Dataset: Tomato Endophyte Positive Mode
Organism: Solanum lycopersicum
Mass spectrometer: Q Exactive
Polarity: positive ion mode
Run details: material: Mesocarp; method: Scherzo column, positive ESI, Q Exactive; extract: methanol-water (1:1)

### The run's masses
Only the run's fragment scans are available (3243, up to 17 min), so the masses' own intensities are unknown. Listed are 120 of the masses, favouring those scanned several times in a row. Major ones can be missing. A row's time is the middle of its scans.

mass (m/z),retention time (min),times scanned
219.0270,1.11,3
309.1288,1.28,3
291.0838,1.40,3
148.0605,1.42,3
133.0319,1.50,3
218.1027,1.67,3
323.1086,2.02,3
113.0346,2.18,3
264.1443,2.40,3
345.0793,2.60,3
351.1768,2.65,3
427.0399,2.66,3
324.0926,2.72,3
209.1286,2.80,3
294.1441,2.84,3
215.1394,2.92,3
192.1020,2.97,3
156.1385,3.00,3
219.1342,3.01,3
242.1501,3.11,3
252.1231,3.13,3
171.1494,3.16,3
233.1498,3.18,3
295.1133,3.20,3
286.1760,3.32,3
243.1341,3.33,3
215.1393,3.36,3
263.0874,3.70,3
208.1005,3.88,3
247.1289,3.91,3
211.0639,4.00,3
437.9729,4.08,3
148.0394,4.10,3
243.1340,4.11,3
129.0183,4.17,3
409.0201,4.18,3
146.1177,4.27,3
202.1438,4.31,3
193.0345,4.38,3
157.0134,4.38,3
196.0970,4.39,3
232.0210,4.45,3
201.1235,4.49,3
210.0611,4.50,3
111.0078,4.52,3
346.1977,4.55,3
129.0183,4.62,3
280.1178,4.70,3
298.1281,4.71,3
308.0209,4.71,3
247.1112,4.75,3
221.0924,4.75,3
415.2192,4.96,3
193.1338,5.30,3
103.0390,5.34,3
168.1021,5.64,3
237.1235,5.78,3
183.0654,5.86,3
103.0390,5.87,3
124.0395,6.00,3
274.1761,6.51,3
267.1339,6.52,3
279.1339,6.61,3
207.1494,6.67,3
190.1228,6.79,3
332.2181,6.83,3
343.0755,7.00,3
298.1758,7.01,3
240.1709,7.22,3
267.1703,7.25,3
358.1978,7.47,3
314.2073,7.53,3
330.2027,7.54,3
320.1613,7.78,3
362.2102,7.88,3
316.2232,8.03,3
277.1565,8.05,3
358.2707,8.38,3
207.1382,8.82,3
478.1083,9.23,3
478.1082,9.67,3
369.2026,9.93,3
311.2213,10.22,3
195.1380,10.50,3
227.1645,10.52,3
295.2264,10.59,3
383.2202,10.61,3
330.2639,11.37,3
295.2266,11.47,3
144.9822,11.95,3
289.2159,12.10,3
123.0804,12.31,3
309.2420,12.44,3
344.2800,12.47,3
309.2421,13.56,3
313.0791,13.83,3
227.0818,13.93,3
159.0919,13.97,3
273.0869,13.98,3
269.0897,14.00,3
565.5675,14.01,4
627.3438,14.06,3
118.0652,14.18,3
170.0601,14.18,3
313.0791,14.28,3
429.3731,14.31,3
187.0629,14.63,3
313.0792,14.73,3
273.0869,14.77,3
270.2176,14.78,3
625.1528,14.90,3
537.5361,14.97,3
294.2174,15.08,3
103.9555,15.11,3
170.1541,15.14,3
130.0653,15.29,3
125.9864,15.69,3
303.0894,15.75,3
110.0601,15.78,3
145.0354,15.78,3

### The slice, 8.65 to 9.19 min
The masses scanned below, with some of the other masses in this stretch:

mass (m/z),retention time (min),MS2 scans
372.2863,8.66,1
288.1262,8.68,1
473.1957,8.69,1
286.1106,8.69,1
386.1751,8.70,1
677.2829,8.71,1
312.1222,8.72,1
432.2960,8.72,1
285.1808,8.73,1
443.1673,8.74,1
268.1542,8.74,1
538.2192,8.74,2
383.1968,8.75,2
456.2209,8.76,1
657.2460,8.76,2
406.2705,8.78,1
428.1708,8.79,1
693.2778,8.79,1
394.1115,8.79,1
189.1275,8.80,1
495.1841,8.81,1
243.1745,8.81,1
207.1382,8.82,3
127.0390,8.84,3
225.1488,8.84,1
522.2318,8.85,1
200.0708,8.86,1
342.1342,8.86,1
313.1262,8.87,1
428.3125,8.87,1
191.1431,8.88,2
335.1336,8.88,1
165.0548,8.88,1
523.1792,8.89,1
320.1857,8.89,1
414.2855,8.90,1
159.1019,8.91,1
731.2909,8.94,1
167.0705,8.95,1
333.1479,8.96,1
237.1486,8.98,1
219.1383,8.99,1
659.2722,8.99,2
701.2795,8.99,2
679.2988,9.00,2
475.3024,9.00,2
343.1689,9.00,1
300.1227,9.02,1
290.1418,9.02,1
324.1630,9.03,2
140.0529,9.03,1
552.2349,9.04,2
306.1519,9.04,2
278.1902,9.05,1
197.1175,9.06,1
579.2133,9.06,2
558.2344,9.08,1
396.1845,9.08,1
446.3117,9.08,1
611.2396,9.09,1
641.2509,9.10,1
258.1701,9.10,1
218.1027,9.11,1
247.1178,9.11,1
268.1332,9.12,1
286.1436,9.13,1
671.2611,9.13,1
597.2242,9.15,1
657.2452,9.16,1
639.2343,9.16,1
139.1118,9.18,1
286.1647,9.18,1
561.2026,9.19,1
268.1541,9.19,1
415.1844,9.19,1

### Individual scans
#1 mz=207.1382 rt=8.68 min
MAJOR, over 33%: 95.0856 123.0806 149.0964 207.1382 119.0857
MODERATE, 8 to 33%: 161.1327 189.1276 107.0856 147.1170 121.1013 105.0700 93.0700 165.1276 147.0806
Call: Composition C13H19O2+; not identified further. Estimated probability 1.00.
Peak assignments: m/z 207.1382 C13H19O2+ precursor; m/z 189.1276 C13H17O+; m/z 165.1276 C11H17O+; m/z 161.1327 C12H17+; m/z 149.0964 C10H13O+; m/z 147.1170 C11H15+; m/z 147.0806 C10H11O+; m/z 123.0806 C8H11O+; m/z 121.1013 C9H13+; m/z 119.0857 C9H11+; m/z 107.0856 C8H11+; m/z 105.0700 C8H9+; m/z 95.0856 C7H11+; m/z 93.0700 C7H9+
Chance of each structure for C13H18O2 [M+H]+: 4-Oxo-b-ionone, CC(=O)C=CC1=C(C)C(=O)CCC1(C)C 0.08; 3,5,5-trimethyl-4-[(E)-3-oxobut-1-enyl]cyclohex-2-en-1-one, CC(=O)C=CC1C(C)=CC(=O)CC1(C)C 0.05; none of these 0.87

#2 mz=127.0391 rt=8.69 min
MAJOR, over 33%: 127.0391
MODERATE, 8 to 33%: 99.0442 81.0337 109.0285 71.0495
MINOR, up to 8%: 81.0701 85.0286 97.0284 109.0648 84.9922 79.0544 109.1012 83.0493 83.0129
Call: Composition C6H7O3+; not identified further. May be an in-source fragment. Estimated probability 1.00.
Peak assignments: m/z 127.0391 C6H7O3+ precursor; m/z 109.0285 C6H5O2+; m/z 99.0442 C5H7O2+; m/z 97.0284 C5H5O2+; m/z 85.0286 C4H5O2+; m/z 84.9922 C3HO3+; m/z 81.0337 C5H5O+; m/z 71.0495 C4H7O+

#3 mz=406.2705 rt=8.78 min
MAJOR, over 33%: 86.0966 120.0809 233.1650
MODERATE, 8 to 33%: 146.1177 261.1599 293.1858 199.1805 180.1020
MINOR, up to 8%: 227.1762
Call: Ion C22H36N3O4+, likely [M+H]+ of C22H35N3O4; structure open. Estimated probability 0.99. Likely class: Polypeptides.
Peak assignments: m/z 293.1858 C16H25N2O3+; m/z 261.1599 C15H21N2O2+; m/z 233.1650 C14H21N2O+; m/z 199.1805 C11H23N2O+; m/z 180.1020 C10H14NO2+; m/z 146.1177 C7H16NO2+; m/z 120.0809 C8H10N+; m/z 86.0966 C5H12N+
Chance of each structure for C22H35N3O4 [M+H]+: COC(=O)C(Cc1ccccc1)NC(=O)C(CC(C)C)NC(=O)C(N)CC(C)C (in silico) 0.19; none of these 0.81

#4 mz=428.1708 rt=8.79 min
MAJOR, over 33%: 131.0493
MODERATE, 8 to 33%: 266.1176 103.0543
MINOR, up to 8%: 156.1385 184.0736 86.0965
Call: Composition C23H26NO7+; not identified further. Estimated probability 0.96.
Peak assignments: m/z 266.1176 C17H16NO2+; m/z 156.1385 C9H18NO+; m/z 131.0493 C9H7O+; m/z 103.0543 C8H7+

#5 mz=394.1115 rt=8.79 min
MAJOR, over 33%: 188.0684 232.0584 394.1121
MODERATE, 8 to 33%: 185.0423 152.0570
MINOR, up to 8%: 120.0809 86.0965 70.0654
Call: Ion C16H21NNaO9+, likely [M+Na]+ of C16H21NO9; structure open. Estimated probability 0.97.
Peak assignments: m/z 394.1121 C16H21NNaO9+ precursor; m/z 232.0584 C10H11NNaO4+; m/z 188.0684 C9H11NNaO2+; m/z 185.0423 C6H10NaO5+; m/z 120.0809 C8H10N+
Chance of each structure for C16H21NO9 [M+Na]+: O=C(NC(Cc1ccccc1)C(=O)O)OC1OC(CO)C(O)C(O)C1O 0.45; none of these 0.55

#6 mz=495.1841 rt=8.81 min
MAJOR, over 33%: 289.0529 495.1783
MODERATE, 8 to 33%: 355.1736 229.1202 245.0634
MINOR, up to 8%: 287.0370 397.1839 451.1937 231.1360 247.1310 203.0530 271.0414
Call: Formula candidates: C22H32NaO11+ 0.67. The first would be C22H32O11 as [M+Na]+. Under C22H32NaO11+: fragments: 451.1937 C21H32NaO9+, 397.1839 C18H30NaO8+, 355.1736 C16H28NaO7+, 289.0529 C9H14NaO9+, 287.0370 C9H12NaO9+, 247.1310 C13H20NaO3+, 245.0634 C8H14NaO7+, 231.1360 C13H20NaO2+, 229.1202 C13H18NaO2+.

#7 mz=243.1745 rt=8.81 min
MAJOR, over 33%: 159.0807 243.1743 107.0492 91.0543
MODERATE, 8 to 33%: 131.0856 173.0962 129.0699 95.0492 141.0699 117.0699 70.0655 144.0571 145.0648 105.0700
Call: The ion is best explained as C17H23O+.
Peak assignments: m/z 243.1743 C17H23O+ precursor; m/z 173.0962 C12H13O+; m/z 159.0807 C11H11O+; m/z 145.0648 C10H9O+; m/z 144.0571 C10H8O+•; m/z 141.0699 C11H9+; m/z 131.0856 C10H11+; m/z 129.0699 C10H9+; m/z 117.0699 C9H9+; m/z 107.0492 C7H7O+; m/z 105.0700 C8H9+; m/z 95.0492 C6H7O+; m/z 91.0543 C7H7+

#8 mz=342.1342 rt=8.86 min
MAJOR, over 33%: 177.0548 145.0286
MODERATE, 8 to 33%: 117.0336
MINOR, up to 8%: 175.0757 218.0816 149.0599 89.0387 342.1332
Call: Composition C19H20NO5+; not identified further. Estimated probability 1.00.
Peak assignments: m/z 342.1332 C19H20NO5+ precursor; m/z 218.0816 C12H12NO3+; m/z 177.0548 C10H9O3+; m/z 175.0757 C11H11O2+; m/z 149.0599 C9H9O2+; m/z 145.0286 C9H5O2+; m/z 117.0336 C8H5O+

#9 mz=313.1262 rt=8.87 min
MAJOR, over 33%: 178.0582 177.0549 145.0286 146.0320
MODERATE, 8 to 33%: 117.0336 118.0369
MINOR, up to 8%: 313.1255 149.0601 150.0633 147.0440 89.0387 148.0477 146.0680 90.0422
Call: Best ion formula, uncertain: C18H18NO4+. What was isolated is the M+1 isotope of that ion.

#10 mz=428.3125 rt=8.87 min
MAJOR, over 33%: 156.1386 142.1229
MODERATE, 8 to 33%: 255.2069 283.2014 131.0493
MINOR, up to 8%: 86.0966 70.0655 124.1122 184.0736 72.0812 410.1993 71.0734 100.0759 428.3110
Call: Formula candidates: C22H42N3O5+ 0.53. The first would be C22H41N3O5 as [M+H]+. Under C22H42N3O5+: assigned product ions: 283.2014 C15H27N2O3+, 255.2069 C14H27N2O2+, 156.1386 C9H18NO+, 142.1229 C8H16NO+, 131.0493 C9H7O+, 124.1122 C8H14N+, 86.0966 C5H12N+, 72.0812 C4H10N+, 70.0655 C4H8N+.

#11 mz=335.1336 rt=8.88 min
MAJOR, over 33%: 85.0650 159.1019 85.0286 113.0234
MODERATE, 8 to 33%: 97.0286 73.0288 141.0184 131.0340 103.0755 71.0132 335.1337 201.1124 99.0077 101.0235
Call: Composition C14H23O9+; not identified further. Estimated probability 0.98.
Peak assignments: m/z 335.1337 C14H23O9+ precursor; m/z 201.1124 C10H17O4+; m/z 159.1019 C8H15O3+; m/z 141.0184 C6H5O4+; m/z 131.0340 C5H7O4+; m/z 113.0234 C5H5O3+; m/z 103.0755 C5H11O2+; m/z 101.0235 C4H5O3+; m/z 99.0077 C4H3O3+; m/z 97.0286 C5H5O2+; m/z 85.0650 C5H9O+; m/z 85.0286 C4H5O2+; m/z 73.0288 C3H5O2+; m/z 71.0132 C3H3O2+

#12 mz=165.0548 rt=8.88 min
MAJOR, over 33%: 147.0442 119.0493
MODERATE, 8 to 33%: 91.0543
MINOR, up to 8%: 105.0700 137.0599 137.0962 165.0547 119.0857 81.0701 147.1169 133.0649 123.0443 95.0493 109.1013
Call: Composition C9H9O3+; not identified further. Estimated probability 1.00.
Peak assignments: m/z 165.0547 C9H9O3+ precursor; m/z 147.0442 C9H7O2+; m/z 119.0493 C8H7O+; m/z 91.0543 C7H7+

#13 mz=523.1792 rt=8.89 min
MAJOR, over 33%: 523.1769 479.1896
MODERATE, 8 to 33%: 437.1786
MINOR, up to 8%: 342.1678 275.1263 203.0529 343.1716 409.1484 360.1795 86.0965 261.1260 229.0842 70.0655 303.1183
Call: Ion C23H32NaO12+, likely [M+Na]+ of C23H32O12; structure open. Estimated probability 0.91.
Peak assignments: m/z 523.1769 C23H32NaO12+ precursor; m/z 479.1896 C22H32NaO10+; m/z 437.1786 C20H30NaO9+; m/z 342.1678 C17H26O7+•; m/z 275.1263 C14H20NaO4+; m/z 261.1260 C17H18NaO+; m/z 229.0842 C12H14NaO3+; m/z 203.0529 C6H12NaO6+

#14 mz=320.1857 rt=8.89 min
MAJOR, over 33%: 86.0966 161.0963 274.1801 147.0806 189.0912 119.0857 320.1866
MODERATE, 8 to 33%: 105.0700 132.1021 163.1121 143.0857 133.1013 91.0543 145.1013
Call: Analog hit: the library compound | CCC1CC2C(=O)CCC2C(C(=O)N=C(C(=O)O)C(C)CC)C1 | [M+H]+ | delta -2.0157 | -H2. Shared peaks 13, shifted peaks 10. Ion C18H26NO4+, neutral C18H25NO4. The link is tentative.
Peak assignments: m/z 320.1866 C18H26NO4+ precursor; m/z 274.1801 C17H24NO2+; m/z 189.0912 C12H13O2+; m/z 163.1121 C11H15O+; m/z 161.0963 C11H13O+; m/z 145.1013 C11H13+; m/z 143.0857 C11H11+; m/z 133.1013 C10H13+; m/z 132.1021 C6H14NO2+; m/z 119.0857 C9H11+; m/z 105.0700 C8H9+; m/z 91.0543 C7H7+; m/z 86.0966 C5H12N+

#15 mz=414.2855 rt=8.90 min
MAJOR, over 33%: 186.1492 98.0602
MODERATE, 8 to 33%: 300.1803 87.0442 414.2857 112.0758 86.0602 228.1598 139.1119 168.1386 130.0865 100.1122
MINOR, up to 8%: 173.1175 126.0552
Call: Ion C22H40NO6+, likely [M+H]+ of C22H39NO6; structure open. Estimated probability 0.70.
Peak assignments: m/z 414.2857 C22H40NO6+ precursor; m/z 300.1803 C15H26NO5+; m/z 228.1598 C12H22NO3+; m/z 186.1492 C10H20NO2+; m/z 173.1175 C9H17O3+; m/z 168.1386 C10H18NO+; m/z 139.1119 C9H15O+; m/z 130.0865 C6H12NO2+; m/z 126.0552 C6H8NO2+; m/z 112.0758 C6H10NO+; m/z 100.1122 C6H14N+; m/z 98.0602 C5H8NO+; m/z 87.0442 C4H7O2+; m/z 86.0602 C4H8NO+

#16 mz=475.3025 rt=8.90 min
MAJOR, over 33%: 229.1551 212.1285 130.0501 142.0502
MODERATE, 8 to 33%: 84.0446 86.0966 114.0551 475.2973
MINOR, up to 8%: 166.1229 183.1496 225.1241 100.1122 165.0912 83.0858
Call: Low-mass fragments fit 166.1229 C10H16NO+, 142.0502 C6H8NO3+, 130.0501 C5H8NO3+, 114.0551 C5H8NO2+, 86.0966 C5H12N+, 84.0446 C4H6NO+. Commonly read as 86.0966 (leucine or isoleucine immonium), 84.0446 (glutamate or glutamine fragment), though other structures fit.

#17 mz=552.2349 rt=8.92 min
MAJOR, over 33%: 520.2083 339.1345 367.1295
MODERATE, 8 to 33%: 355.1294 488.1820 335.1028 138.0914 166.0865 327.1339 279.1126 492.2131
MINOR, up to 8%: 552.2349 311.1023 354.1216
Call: Ion C29H34N3O8+, likely [M+H]+ of C29H33N3O8; structure open. Estimated probability 0.76. Likely class: Tetrapyrroles and derivatives.
Peak assignments: m/z 552.2349 C29H34N3O8+ precursor; m/z 520.2083 C28H30N3O7+; m/z 492.2131 C27H30N3O6+; m/z 488.1820 C27H26N3O6+; m/z 367.1295 C20H19N2O5+; m/z 355.1294 C19H19N2O5+; m/z 339.1345 C19H19N2O4+; m/z 335.1028 C19H15N2O4+; m/z 327.1339 C18H19N2O4+; m/z 311.1023 C17H15N2O4+; m/z 279.1126 C17H15N2O2+; m/z 166.0865 C9H12NO2+; m/z 138.0914 C8H12NO+

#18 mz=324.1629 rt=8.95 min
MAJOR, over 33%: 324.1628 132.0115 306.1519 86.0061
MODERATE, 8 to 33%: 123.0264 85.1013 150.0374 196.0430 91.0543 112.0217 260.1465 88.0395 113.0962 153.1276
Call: Ion C17H26NO3S+, likely [M+H]+ of C17H25NO3S; structure open. Estimated probability 0.77.
Peak assignments: m/z 324.1628 C17H26NO3S+ precursor; m/z 306.1519 C17H24NO2S+; m/z 260.1465 C16H22NS+; m/z 196.0430 C9H10NO2S+; m/z 153.1276 C10H17O+; m/z 150.0374 C8H8NS+; m/z 132.0115 C4H6NO2S+; m/z 123.0264 C7H7S+; m/z 113.0962 C7H13O+; m/z 112.0217 C5H6NS+; m/z 91.0543 C7H7+; m/z 88.0395 C3H6NO2+; m/z 86.0061 C3H4NS+; m/z 85.1013 C6H13+
Chance of each structure for C17H25NO3S [M+H]+: CCCCCCC(=O)C=CC=CC=CC1NC(C(=O)O)CS1 (in silico) 0.14; none of these 0.86

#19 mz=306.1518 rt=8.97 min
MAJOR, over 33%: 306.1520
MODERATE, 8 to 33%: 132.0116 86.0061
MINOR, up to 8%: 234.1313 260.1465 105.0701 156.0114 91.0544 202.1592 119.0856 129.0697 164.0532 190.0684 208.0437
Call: Appears at about the same time as scan 18, and the two masses fit one molecule, C17H25NO3S, as [M+H]+ there and [M+H-H2O]+ here. The ion is then C17H24NO2S+.
Peak assignments: m/z 306.1520 C17H24NO2S+ precursor; m/z 260.1465 C16H22NS+; m/z 234.1313 C14H20NS+; m/z 208.0437 C10H10NO2S+; m/z 202.1592 C14H20N+; m/z 190.0684 C11H12NS+; m/z 164.0532 C9H10NS+; m/z 156.0114 C6H6NO2S+; m/z 132.0116 C4H6NO2S+; m/z 129.0697 C10H9+; m/z 119.0856 C9H11+; m/z 105.0701 C8H9+; m/z 91.0544 C7H7+; m/z 86.0061 C3H4NS+

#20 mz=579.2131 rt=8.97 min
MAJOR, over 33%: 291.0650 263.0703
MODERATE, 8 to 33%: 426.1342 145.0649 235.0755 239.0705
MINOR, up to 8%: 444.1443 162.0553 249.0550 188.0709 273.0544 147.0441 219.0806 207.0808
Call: Formula candidates: C34H31N2O7+ 0.53. The first would be C34H30N2O7 as [M+H]+. Under C34H31N2O7+: fragment formulas: 444.1443 C26H22NO6+, 426.1342 C26H20NO5+, 291.0650 C18H11O4+, 263.0703 C17H11O3+, 249.0550 C16H9O3+, 239.0705 C15H11O3+, 235.0755 C16H11O2+, 188.0709 C11H10NO2+, 162.0553 C9H8NO2+, 147.0441 C9H7O2+, 145.0649 C10H9O+.

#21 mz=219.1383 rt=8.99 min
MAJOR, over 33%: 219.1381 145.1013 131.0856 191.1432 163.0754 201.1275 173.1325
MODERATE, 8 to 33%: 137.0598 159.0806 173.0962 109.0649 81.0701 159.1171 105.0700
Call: Composition C14H19O2+; not identified further. Estimated probability 1.00.
Peak assignments: m/z 219.1381 C14H19O2+ precursor; m/z 201.1275 C14H17O+; m/z 191.1432 C13H19O+; m/z 173.1325 C13H17+; m/z 173.0962 C12H13O+; m/z 163.0754 C10H11O2+; m/z 159.1171 C12H15+; m/z 159.0806 C11H11O+; m/z 145.1013 C11H13+; m/z 137.0598 C8H9O2+; m/z 131.0856 C10H11+; m/z 109.0649 C7H9O+; m/z 105.0700 C8H9+; m/z 81.0701 C6H9+

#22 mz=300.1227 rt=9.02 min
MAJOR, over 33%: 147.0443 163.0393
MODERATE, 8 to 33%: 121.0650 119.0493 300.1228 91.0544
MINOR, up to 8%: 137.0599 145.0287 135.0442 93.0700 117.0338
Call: Composition C17H18NO4+; not identified further. Estimated probability 1.00. Likely class: Cinnamic acids and derivatives.
Peak assignments: m/z 300.1228 C17H18NO4+ precursor; m/z 163.0393 C9H7O3+; m/z 147.0443 C9H7O2+; m/z 145.0287 C9H5O2+; m/z 137.0599 C8H9O2+; m/z 135.0442 C8H7O2+; m/z 121.0650 C8H9O+; m/z 119.0493 C8H7O+; m/z 91.0544 C7H7+

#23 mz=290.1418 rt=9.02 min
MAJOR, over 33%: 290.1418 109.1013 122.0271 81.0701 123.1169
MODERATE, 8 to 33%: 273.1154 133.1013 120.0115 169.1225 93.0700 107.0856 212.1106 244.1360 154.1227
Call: Ion C13H24NO4S+, likely [M+H]+ of C13H23NO4S; structure open. Estimated probability 0.71.
Peak assignments: m/z 290.1418 C13H24NO4S+ precursor; m/z 273.1154 C13H21O4S+; m/z 244.1360 C12H22NO2S+; m/z 212.1106 C11H18NOS+; m/z 169.1225 C10H17O2+; m/z 154.1227 C9H16NO+; m/z 133.1013 C10H13+; m/z 123.1169 C9H15+; m/z 122.0271 C3H8NO2S+; m/z 120.0115 C3H6NO2S+; m/z 109.1013 C8H13+; m/z 107.0856 C8H11+; m/z 93.0700 C7H9+; m/z 81.0701 C6H9+

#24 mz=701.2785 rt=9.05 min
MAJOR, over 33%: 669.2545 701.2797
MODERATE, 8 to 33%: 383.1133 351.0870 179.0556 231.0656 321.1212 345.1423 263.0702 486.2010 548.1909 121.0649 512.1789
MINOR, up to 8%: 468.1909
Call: Ion C35H42N4NaO10+, likely [M+Na]+ of C35H42N4O10; structure open. Estimated probability 0.90. Likely class: Tetrapyrroles and derivatives.
Peak assignments: m/z 701.2797 C35H42N4NaO10+ precursor; m/z 669.2545 C34H38N4NaO9+; m/z 512.1789 C27H27N3NaO6+; m/z 263.0702 C17H11O3+; m/z 231.0656 C13H11O4+; m/z 121.0649 C8H9O+
Chance of each structure for C35H42N4O10 [M+Na]+: Hv-NCC-1, COC(=O)C1C(=O)c2c([nH]c(Cc3[nH]c(C=O)c(C)c3CCO)c2C)C1c1[nH]c(CC2NC(=O)C(C(O)CO)=C2C)c(C)c1CCC(=O)O 0.40; none of these 0.60

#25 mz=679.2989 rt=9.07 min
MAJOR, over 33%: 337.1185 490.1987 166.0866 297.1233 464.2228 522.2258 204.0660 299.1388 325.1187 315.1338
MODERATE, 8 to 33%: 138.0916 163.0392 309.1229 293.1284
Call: Elutes with scan 24, and together they fit one molecule, C35H42N4O10, as [M+Na]+ there and [M+H]+ here. Tentatively Hv-NCC-1, COC(=O)C1C(=O)c2c([nH]c(Cc3[nH]c(C=O)c(C)c3CCO)c2C)C1c1[nH]c(CC2NC(=O)C(C(O)CO)=C2C)c(C)c1CCC(=O)O (C35H42N4O10, [M+H]+). Estimated probability 0.58. Likely class: Tetrapyrroles and derivatives.
Peak assignments: m/z 490.1987 C27H28N3O6+; m/z 337.1185 C19H17N2O4+; m/z 325.1187 C18H17N2O4+; m/z 315.1338 C17H19N2O4+; m/z 309.1229 C18H17N2O3+; m/z 299.1388 C17H19N2O3+; m/z 297.1233 C17H17N2O3+; m/z 293.1284 C18H17N2O2+; m/z 204.0660 C11H10NO3+; m/z 166.0866 C9H12NO2+; m/z 163.0392 C9H7O3+; m/z 138.0916 C8H12NO+
Chance of each structure for C35H42N4O10 [M+H]+: Hv-NCC-1, COC(=O)C1C(=O)c2c([nH]c(Cc3[nH]c(C=O)c(C)c3CCO)c2C)C1c1[nH]c(CC2NC(=O)C(C(O)CO)=C2C)c(C)c1CCC(=O)O 0.58; none of these 0.42

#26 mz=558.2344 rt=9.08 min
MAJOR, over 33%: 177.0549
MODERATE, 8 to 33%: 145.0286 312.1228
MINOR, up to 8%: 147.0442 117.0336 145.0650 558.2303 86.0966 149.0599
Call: Composition C29H36NO10+; not identified further. Estimated probability 0.94.
Peak assignments: m/z 558.2303 C29H36NO10+ precursor; m/z 312.1228 C18H18NO4+; m/z 177.0549 C10H9O3+; m/z 147.0442 C9H7O2+; m/z 145.0286 C9H5O2+; m/z 117.0336 C8H5O+

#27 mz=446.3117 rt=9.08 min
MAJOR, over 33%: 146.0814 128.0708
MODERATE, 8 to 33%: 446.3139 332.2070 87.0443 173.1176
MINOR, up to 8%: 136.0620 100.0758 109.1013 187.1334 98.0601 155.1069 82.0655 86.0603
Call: Best ion formula, uncertain: C23H44NO7+. Estimated probability 0.51.
Peak assignments: m/z 446.3139 C23H44NO7+ precursor; m/z 332.2070 C16H30NO6+; m/z 173.1176 C9H17O3+; m/z 146.0814 C6H12NO3+; m/z 128.0708 C6H10NO2+; m/z 109.1013 C8H13+; m/z 100.0758 C5H10NO+; m/z 87.0443 C4H7O2+

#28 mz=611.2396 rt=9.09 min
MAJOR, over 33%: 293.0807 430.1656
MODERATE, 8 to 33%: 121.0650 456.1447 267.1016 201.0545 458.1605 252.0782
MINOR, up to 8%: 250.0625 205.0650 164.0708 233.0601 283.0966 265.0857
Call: Ion C35H35N2O8+, likely [M+H]+ of C35H34N2O8; structure open. Estimated probability 0.71.
Peak assignments: m/z 458.1605 C27H24NO6+; m/z 456.1447 C27H22NO6+; m/z 430.1656 C26H24NO5+; m/z 293.0807 C18H13O4+; m/z 283.0966 C17H15O4+; m/z 267.1016 C17H15O3+; m/z 265.0857 C17H13O3+; m/z 252.0782 C16H12O3+•; m/z 233.0601 C16H9O2+; m/z 205.0650 C15H9O+; m/z 201.0545 C12H9O3+; m/z 164.0708 C9H10NO2+; m/z 121.0650 C8H9O+
Chance of each structure for C35H34N2O8 [M+H]+: COc1cc(C=CC(=O)NCCc2ccc(O)cc2)cc2c1OC(c1ccc(O)c(O)c1)C2C(=O)NCCc1ccc(O)cc1 0.14; COc1cc2c(cc1O)C(c1ccc(O)c(O)c1)C(C(=O)NCCc1ccc(O)cc1)C(C(=O)NCCc1ccc(O)cc1)=C2 0.04; none of these 0.82

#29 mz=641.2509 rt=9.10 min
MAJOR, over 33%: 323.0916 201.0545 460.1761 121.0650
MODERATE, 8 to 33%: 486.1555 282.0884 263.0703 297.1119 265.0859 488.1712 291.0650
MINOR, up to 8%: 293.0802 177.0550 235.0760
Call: Ion C36H37N2O9+, likely [M+H]+ of C36H36N2O9; structure open. Estimated probability 0.99.
Peak assignments: m/z 488.1712 C28H26NO7+; m/z 486.1555 C28H24NO7+; m/z 460.1761 C27H26NO6+; m/z 323.0916 C19H15O5+; m/z 297.1119 C18H17O4+; m/z 293.0802 C18H13O4+; m/z 291.0650 C18H11O4+; m/z 282.0884 C17H14O4+•; m/z 265.0859 C17H13O3+; m/z 263.0703 C17H11O3+; m/z 235.0760 C16H11O2+; m/z 201.0545 C12H9O3+; m/z 177.0550 C10H9O3+; m/z 121.0650 C8H9O+

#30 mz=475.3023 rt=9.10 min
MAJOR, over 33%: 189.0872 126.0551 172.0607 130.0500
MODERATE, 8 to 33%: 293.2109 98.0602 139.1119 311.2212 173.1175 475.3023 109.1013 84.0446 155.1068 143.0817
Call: Low-mass fragments fit 173.1175 C9H17O3+, 155.1068 C9H15O2+, 143.0817 C6H11N2O2+, 139.1119 C9H15O+, 130.0500 C5H8NO3+, 126.0551 C6H8NO2+, 109.1013 C8H13+, 98.0602 C5H8NO+, 84.0446 C4H6NO+.

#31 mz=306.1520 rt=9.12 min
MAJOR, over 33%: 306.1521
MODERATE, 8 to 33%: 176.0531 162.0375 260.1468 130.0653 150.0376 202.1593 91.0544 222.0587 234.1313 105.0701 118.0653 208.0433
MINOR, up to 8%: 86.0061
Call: Elutes with scan 18, and the two masses fit one molecule, C17H25NO3S, as [M+H]+ there and [M+H-H2O]+ here. The ion is then C17H24NO2S+.
Peak assignments: m/z 306.1521 C17H24NO2S+ precursor; m/z 260.1468 C16H22NS+; m/z 234.1313 C14H20NS+; m/z 222.0587 C11H12NO2S+; m/z 208.0433 C10H10NO2S+; m/z 202.1593 C14H20N+; m/z 176.0531 C10H10NS+; m/z 162.0375 C9H8NS+; m/z 150.0376 C8H8NS+; m/z 130.0653 C9H8N+; m/z 118.0653 C8H8N+; m/z 105.0701 C8H9+; m/z 91.0544 C7H7+; m/z 86.0061 C3H4NS+

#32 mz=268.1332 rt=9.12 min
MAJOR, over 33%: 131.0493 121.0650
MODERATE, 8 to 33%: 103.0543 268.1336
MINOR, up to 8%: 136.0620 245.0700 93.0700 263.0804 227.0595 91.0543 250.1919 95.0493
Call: Composition C17H18NO2+; not identified further. Estimated probability 1.00. Likely class: Cinnamic acids and derivatives.
Peak assignments: m/z 268.1336 C17H18NO2+ precursor; m/z 131.0493 C9H7O+; m/z 121.0650 C8H9O+; m/z 103.0543 C8H7+; m/z 93.0700 C7H9+

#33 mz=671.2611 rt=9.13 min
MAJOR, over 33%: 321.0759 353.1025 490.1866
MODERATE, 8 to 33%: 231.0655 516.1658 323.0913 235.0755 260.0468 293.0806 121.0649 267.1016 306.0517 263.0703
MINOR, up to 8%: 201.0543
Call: Ion C37H39N2O10+, likely [M+H]+ of C37H38N2O10; structure open. Estimated probability 0.99.
Peak assignments: m/z 516.1658 C29H26NO8+; m/z 490.1866 C28H28NO7+; m/z 353.1025 C20H17O6+; m/z 323.0913 C19H15O5+; m/z 321.0759 C19H13O5+; m/z 293.0806 C18H13O4+; m/z 267.1016 C17H15O3+; m/z 263.0703 C17H11O3+; m/z 235.0755 C16H11O2+; m/z 231.0655 C13H11O4+; m/z 201.0543 C12H9O3+; m/z 121.0649 C8H9O+

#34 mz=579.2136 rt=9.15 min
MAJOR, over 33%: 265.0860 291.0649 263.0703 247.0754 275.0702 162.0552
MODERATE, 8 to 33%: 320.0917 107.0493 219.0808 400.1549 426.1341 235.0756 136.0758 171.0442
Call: Formula candidates: C34H31N2O7+ 0.53. The first would be C34H30N2O7 as [M+H]+. Under C34H31N2O7+: assigned ions: 426.1341 C26H20NO5+, 400.1549 C25H22NO4+, 320.0917 C19H14NO4+, 291.0649 C18H11O4+, 275.0702 C18H11O3+, 265.0860 C17H13O3+, 263.0703 C17H11O3+, 247.0754 C17H11O2+, 235.0756 C16H11O2+, 219.0808 C16H11O+, 171.0442 C11H7O2+, 162.0552 C9H8NO2+, 136.0758 C8H10NO+, 107.0493 C7H7O+.

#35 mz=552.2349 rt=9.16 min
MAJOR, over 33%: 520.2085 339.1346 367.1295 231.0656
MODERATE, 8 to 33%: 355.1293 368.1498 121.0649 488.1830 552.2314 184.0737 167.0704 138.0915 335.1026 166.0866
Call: Ion C29H34N3O8+, likely [M+H]+ of C29H33N3O8; structure open. Estimated probability 0.74. Likely class: Tetrapyrroles and derivatives.
Peak assignments: m/z 552.2314 C29H34N3O8+ precursor; m/z 520.2085 C28H30N3O7+; m/z 488.1830 C27H26N3O6+; m/z 368.1498 C21H22NO5+; m/z 367.1295 C20H19N2O5+; m/z 355.1293 C19H19N2O5+; m/z 339.1346 C19H19N2O4+; m/z 335.1026 C19H15N2O4+; m/z 231.0656 C13H11O4+; m/z 167.0704 C9H11O3+; m/z 166.0866 C9H12NO2+; m/z 138.0915 C8H12NO+; m/z 121.0649 C8H9O+

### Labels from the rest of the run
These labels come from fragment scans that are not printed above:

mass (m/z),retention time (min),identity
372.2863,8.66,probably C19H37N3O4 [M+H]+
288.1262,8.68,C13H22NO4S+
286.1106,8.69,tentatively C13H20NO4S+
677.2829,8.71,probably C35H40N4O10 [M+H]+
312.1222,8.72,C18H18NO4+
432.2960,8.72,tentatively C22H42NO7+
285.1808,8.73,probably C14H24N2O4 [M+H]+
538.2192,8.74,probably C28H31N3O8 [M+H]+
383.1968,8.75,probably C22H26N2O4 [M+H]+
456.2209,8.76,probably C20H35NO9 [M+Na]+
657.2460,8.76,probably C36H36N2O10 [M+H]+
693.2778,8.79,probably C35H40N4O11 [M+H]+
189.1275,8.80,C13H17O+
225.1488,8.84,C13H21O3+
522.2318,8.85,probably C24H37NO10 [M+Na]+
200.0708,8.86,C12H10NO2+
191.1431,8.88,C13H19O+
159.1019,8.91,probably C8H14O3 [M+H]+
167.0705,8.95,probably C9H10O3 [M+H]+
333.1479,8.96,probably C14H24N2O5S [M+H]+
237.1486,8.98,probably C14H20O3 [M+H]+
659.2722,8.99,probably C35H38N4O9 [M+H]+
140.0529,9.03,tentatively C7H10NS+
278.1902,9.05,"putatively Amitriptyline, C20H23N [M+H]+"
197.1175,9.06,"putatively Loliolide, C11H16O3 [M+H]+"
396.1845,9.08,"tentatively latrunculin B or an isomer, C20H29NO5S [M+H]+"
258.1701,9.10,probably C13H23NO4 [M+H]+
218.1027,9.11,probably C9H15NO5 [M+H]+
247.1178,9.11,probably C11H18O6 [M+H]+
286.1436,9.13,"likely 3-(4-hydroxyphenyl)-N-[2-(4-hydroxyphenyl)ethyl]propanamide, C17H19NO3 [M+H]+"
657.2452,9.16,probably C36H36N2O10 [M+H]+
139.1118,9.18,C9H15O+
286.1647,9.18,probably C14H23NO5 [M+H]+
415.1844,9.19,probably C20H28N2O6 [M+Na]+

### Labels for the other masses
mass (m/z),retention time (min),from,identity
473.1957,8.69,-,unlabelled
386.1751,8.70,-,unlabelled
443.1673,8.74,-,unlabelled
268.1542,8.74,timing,probably [M+H-NH3]+ of the molecule that gives 285.1808 (C14H24N2O4)
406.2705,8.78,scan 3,probably C22H35N3O4 [M+H]+
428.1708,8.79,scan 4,C23H26NO7+
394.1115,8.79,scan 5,probably C16H21NO9 [M+Na]+
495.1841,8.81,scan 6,unlabelled
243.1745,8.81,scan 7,C17H23O+
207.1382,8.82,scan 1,C13H19O2+
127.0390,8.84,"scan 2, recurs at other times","C6H7O3+ (perhaps background, or a peak's tail)"
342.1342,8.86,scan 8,C19H20NO5+
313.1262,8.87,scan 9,perhaps an isotope peak of C18H18NO4+
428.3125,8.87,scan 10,unlabelled
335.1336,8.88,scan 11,C14H23O9+
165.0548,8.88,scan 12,C9H9O3+
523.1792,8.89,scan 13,probably C23H32O12 [M+Na]+
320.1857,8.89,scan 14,probably C18H25NO4 [M+H]+
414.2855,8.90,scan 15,probably C22H39NO6 [M+H]+
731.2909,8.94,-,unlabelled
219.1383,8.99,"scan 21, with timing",probably [M+H-H2O]+ of the molecule that gives 237.1486 (C14H20O3)
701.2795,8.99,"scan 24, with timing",probably [M+Na]+ of the molecule that gives 679.2988 (tentatively Hv-NCC-1)
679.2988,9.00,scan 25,"tentatively Hv-NCC-1, C35H42N4O10 [M+H]+"
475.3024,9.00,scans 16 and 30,unlabelled
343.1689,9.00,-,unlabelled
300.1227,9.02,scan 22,C17H18NO4+
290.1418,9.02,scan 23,probably C13H23NO4S [M+H]+
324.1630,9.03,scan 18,probably C17H25NO3S [M+H]+
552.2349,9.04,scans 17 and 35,probably C29H33N3O8 [M+H]+
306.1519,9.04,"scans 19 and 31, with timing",probably [M+H-H2O]+ of the molecule that gives 324.1630 (C17H25NO3S)
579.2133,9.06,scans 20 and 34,unlabelled
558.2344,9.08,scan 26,C29H36NO10+
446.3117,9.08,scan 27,tentatively C23H44NO7+
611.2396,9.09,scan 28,probably C35H34N2O8 [M+H]+
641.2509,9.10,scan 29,probably C36H36N2O9 [M+H]+
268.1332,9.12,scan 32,C17H18NO2+
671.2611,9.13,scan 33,probably C37H38N2O10 [M+H]+
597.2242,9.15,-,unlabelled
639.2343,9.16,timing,probably [M+H-H2O]+ of the molecule that gives 657.2452 (C36H36N2O10)
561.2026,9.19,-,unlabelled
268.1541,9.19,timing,probably [M+H-H2O]+ of the molecule that gives 286.1647 (C14H23NO5)

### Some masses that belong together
- At 8.73 min, 2 masses probably come from one molecule, C14H24N2O4: 285.1808 [M+H]+ and 268.1542 [M+H-NH3]+.
- At 8.98 min, 2 masses probably come from one molecule, C14H20O3: 237.1486 [M+H]+ and 219.1383 [M+H-H2O]+.
- At 9.00 min, 2 masses probably come from one molecule, tentatively Hv-NCC-1 (C35H42N4O10): 679.2988 [M+H]+ and 701.2795 [M+Na]+.
- At 9.03 min, 2 masses probably come from one molecule, C17H25NO3S: 324.1630 [M+H]+ and 306.1519 [M+H-H2O]+.
- At 9.16 min, 2 masses probably come from one molecule, C36H36N2O10: 657.2452 [M+H]+ and 639.2343 [M+H-H2O]+.
- At 9.18 min, 2 masses probably come from one molecule, C14H23NO5: 286.1647 [M+H]+ and 268.1541 [M+H-H2O]+.